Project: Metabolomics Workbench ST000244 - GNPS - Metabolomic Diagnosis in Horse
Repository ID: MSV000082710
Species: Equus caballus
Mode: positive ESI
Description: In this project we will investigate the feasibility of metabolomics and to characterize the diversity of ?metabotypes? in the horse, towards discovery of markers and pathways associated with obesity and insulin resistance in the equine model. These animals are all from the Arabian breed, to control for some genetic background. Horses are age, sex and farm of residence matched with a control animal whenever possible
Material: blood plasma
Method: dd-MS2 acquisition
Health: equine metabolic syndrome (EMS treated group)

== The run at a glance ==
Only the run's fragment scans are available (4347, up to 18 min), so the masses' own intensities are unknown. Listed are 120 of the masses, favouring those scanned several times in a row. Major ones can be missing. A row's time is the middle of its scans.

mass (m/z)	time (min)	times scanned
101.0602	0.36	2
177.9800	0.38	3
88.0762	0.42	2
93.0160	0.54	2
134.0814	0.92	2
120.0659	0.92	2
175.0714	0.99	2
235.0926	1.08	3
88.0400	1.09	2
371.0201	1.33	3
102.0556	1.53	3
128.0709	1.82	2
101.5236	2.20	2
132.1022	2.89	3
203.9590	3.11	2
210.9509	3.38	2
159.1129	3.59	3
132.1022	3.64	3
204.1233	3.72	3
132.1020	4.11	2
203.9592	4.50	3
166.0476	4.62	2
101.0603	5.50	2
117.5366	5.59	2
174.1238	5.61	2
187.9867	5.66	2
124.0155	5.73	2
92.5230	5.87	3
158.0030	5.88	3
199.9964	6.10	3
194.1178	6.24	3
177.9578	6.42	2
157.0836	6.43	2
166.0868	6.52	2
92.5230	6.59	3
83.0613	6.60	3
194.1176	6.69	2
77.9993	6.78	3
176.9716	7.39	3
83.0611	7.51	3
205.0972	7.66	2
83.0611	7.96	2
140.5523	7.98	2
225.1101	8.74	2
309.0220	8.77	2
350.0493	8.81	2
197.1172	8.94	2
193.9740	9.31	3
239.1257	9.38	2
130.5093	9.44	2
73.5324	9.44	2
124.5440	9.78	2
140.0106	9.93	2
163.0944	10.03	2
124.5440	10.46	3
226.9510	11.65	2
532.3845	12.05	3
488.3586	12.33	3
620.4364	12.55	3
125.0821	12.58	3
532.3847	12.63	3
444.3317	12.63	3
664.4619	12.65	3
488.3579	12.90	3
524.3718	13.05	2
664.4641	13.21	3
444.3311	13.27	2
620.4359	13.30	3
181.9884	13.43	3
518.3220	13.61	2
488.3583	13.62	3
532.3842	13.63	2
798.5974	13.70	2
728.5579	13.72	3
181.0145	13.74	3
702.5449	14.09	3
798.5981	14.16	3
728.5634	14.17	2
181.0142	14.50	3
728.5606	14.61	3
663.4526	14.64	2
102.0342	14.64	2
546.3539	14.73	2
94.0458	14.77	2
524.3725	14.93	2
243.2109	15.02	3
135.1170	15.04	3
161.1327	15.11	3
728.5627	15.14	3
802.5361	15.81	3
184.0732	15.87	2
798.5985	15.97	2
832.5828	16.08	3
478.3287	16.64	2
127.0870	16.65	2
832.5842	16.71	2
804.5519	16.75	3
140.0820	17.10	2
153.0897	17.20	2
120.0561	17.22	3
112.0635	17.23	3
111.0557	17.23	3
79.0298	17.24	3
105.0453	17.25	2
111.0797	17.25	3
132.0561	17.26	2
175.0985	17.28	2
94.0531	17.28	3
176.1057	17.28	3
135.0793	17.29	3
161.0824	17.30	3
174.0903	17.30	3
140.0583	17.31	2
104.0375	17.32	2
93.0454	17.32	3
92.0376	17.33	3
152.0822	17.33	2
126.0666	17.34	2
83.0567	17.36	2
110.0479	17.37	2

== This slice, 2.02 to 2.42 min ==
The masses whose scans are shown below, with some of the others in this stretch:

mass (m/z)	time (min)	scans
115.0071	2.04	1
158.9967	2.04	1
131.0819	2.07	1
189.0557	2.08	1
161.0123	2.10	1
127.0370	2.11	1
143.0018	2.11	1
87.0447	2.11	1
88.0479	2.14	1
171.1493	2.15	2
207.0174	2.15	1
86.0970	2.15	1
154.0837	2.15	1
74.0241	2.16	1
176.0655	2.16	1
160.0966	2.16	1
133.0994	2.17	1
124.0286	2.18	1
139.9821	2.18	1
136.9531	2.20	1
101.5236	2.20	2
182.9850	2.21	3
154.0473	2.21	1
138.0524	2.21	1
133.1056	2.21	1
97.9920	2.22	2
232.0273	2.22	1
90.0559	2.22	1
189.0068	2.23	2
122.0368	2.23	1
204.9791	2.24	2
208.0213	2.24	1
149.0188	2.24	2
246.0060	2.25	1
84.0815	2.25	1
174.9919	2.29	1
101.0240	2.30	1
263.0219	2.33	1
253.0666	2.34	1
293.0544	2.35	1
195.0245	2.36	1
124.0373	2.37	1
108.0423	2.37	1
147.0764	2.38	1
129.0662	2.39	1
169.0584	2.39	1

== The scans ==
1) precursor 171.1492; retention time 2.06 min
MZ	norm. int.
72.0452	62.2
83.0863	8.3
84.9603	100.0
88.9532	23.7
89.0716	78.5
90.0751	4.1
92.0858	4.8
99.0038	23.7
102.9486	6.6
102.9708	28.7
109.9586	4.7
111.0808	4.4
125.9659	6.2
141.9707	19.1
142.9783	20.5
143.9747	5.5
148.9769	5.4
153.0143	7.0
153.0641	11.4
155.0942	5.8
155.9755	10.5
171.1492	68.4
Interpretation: Best ion formula, uncertain: C9H19N2O+. Some main peaks are unassigned, so the spectrum may be mixed.

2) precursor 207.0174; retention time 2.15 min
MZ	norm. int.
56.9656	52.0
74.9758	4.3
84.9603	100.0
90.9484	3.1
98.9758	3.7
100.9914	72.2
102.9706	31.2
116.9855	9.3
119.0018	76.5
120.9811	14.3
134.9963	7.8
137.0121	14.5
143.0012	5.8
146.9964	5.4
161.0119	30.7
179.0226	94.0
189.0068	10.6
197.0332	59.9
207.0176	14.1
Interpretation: Reads as calcium adduct ion (CaC5H11O6+). Confidence 0.72.

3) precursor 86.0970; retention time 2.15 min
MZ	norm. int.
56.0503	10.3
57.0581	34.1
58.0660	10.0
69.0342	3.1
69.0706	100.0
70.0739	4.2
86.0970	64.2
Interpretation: C5H12N+; most likely C5H11N as [M+H]+. No structure assigned. Confidence 0.82.
Annotated peaks:
  86.0970 = C5H12N+ precursor
  69.0706 = C5H9+ (NH3 lost)
  58.0660 = C3H8N+ (C2H4 lost)
  56.0503 = C3H6N+ (C2H6 lost)

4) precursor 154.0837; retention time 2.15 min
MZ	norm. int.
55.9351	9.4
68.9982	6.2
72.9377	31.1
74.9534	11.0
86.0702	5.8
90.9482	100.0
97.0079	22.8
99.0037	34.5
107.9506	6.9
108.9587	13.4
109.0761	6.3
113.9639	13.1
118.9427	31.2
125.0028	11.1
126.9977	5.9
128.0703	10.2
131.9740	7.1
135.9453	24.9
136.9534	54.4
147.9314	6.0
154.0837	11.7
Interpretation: Best ion formula, uncertain: C6H13NNaO2+. Some main peaks are unassigned, so the spectrum may be mixed.

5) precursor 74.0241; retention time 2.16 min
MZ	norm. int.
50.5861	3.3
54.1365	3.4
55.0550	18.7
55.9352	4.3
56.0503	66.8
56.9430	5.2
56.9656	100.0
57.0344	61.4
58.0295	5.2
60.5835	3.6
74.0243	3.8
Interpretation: Best ion formula, uncertain: C2H4NO2+. May be an in-source fragment.

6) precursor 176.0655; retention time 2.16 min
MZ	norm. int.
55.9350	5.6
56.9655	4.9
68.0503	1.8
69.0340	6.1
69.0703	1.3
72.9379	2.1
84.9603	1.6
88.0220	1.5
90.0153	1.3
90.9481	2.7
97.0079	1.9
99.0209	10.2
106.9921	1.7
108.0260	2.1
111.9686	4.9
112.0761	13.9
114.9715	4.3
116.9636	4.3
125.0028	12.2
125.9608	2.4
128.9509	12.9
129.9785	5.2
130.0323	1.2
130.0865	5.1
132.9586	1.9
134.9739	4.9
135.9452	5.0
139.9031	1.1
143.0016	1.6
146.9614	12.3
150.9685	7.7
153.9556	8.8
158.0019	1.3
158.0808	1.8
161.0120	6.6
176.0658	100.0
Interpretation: Unknown.

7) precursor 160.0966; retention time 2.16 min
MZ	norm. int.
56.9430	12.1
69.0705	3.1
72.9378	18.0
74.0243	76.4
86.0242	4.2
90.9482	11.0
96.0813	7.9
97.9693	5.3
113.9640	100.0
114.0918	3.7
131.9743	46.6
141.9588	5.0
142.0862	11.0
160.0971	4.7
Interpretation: C7H14NO3+; most likely C7H13NO3 as [M+H]+. No structure assigned. Some main peaks are unassigned, so the spectrum may be mixed.

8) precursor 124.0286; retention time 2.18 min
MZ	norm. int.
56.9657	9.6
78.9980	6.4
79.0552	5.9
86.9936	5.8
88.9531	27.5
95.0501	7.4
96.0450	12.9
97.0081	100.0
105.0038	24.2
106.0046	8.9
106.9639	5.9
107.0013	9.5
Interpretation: No annotation.

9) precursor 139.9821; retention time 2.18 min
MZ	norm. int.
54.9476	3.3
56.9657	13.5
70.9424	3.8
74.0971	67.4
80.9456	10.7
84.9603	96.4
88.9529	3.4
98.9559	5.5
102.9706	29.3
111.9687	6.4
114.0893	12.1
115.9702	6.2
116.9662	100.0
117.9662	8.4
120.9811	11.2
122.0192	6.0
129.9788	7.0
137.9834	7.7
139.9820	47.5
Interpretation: Reads as inorganic or metal-containing ion. Confidence 0.80.

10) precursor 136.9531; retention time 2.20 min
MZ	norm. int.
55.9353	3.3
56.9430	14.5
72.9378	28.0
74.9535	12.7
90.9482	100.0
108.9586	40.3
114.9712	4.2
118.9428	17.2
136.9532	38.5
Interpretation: Reads as inorganic or metal-containing ion. Confidence 0.80.

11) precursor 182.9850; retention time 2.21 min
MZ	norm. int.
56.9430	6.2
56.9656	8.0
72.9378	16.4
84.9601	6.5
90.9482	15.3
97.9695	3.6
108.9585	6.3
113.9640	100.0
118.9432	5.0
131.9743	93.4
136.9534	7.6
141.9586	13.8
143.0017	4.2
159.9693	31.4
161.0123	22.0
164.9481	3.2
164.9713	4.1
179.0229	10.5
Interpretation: Reads as inorganic or metal-containing ion. Confidence 0.80.

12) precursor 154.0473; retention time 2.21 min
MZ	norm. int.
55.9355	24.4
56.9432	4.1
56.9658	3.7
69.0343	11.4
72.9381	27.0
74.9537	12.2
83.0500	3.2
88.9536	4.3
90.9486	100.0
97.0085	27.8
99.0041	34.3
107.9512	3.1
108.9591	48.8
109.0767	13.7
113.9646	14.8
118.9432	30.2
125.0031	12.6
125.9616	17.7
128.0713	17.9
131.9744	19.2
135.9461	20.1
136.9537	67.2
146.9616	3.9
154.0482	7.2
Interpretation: Low-mass fragments fit 69.0343 C4H5O+.

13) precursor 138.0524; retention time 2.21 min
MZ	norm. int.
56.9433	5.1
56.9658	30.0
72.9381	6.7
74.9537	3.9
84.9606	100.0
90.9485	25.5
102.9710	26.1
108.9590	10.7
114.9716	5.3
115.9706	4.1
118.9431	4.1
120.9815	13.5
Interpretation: Best ion formula, uncertain: C5H9NNaO2+. This ion alone may not settle the call. Some main peaks are unassigned, so the spectrum may be mixed.

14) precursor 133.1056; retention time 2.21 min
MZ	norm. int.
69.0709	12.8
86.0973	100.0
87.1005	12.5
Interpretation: [M+H]+ of C6H13NO2; a weak lead is Isoleucine, CCC(C)C(N)C(=O)O or something close to it. The selected precursor is its M+1 isotope peak. Confidence 0.50.

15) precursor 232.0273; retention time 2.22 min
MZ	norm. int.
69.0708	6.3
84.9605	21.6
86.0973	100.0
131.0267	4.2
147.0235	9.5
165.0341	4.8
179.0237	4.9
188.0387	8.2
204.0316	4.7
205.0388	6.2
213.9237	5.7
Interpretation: Low-mass fragments fit 69.0708 C5H9+.

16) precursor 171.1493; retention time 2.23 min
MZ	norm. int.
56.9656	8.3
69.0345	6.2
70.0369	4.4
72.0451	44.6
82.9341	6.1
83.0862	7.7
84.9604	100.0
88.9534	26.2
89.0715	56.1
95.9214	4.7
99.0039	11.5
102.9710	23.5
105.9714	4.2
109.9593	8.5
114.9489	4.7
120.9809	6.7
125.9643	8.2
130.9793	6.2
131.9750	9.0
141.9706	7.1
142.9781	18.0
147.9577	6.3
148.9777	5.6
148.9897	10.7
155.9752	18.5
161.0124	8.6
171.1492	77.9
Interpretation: Best ion formula, uncertain: C9H19N2O+. Some main peaks are unassigned, so the spectrum may be mixed.

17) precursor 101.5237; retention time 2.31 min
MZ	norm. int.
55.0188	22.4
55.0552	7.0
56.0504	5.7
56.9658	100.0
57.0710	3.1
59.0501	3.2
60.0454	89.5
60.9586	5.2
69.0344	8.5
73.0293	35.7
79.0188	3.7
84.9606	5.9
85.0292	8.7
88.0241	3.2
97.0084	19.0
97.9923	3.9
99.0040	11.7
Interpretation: Unknown.

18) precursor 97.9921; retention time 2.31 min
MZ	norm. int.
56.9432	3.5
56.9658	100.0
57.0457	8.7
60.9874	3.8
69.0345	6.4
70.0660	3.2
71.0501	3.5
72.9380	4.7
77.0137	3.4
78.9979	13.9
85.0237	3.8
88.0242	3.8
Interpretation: No confident match or formula.

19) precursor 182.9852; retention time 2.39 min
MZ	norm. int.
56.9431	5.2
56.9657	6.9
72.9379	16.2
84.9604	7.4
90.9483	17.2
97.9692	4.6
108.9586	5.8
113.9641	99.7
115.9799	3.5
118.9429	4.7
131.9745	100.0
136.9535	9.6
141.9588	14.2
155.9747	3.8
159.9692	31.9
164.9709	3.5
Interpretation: Reads as inorganic or metal-containing ion. Confidence 0.80.

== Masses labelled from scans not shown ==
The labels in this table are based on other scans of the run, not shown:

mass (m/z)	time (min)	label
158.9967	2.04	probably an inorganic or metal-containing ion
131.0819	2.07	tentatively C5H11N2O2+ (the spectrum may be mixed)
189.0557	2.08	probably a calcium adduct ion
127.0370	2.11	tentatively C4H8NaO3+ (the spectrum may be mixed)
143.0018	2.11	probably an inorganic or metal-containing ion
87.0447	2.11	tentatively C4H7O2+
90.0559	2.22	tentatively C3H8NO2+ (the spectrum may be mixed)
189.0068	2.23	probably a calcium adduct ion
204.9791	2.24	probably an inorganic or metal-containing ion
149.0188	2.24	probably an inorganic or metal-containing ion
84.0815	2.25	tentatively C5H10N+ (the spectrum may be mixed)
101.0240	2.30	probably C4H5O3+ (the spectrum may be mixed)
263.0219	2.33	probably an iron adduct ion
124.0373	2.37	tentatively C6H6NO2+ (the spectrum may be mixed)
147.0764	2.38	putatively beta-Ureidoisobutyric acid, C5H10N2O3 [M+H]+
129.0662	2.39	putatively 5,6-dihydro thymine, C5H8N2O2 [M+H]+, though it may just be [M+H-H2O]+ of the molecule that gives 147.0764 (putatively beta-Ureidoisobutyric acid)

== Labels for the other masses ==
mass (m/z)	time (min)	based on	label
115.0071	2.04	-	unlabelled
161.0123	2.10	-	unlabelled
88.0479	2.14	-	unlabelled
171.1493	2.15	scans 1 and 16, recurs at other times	tentatively C9H19N2O+ (the spectrum may be mixed) (perhaps background, or a peak's tail)
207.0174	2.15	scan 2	probably a calcium adduct ion
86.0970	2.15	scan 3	probably C5H11N [M+H]+
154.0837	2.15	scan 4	tentatively C6H13NNaO2+ (the spectrum may be mixed)
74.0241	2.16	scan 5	tentatively C2H4NO2+
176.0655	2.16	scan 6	unlabelled
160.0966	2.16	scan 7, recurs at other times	probably C7H13NO3 [M+H]+ (the spectrum may be mixed) (perhaps background, or a peak's tail)
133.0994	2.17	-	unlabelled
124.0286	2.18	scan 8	unlabelled
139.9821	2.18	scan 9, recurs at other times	probably an inorganic or metal-containing ion (perhaps background, or a peak's tail)
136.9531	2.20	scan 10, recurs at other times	probably an inorganic or metal-containing ion (perhaps background, or a peak's tail)
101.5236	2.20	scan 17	unlabelled
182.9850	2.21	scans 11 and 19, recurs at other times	probably an inorganic or metal-containing ion (perhaps background, or a peak's tail)
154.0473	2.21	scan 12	unlabelled
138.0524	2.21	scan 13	tentatively C5H9NNaO2+ (the spectrum may be mixed)
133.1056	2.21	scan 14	perhaps an isotope peak of C6H14NO2+
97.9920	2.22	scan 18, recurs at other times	unlabelled (perhaps background, or a peak's tail)
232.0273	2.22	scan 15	unlabelled
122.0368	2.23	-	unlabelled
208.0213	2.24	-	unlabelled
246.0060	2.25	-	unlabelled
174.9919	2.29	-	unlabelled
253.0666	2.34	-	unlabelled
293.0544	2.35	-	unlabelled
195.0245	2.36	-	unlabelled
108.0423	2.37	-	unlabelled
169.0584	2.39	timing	probably [M+Na]+ of the molecule that gives 147.0764 (putatively beta-Ureidoisobutyric acid)

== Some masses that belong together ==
- At 2.38 min, 2 masses probably come from one molecule, putatively beta-Ureidoisobutyric acid (C5H10N2O3): 147.0764 [M+H]+ and 169.0584 [M+Na]+.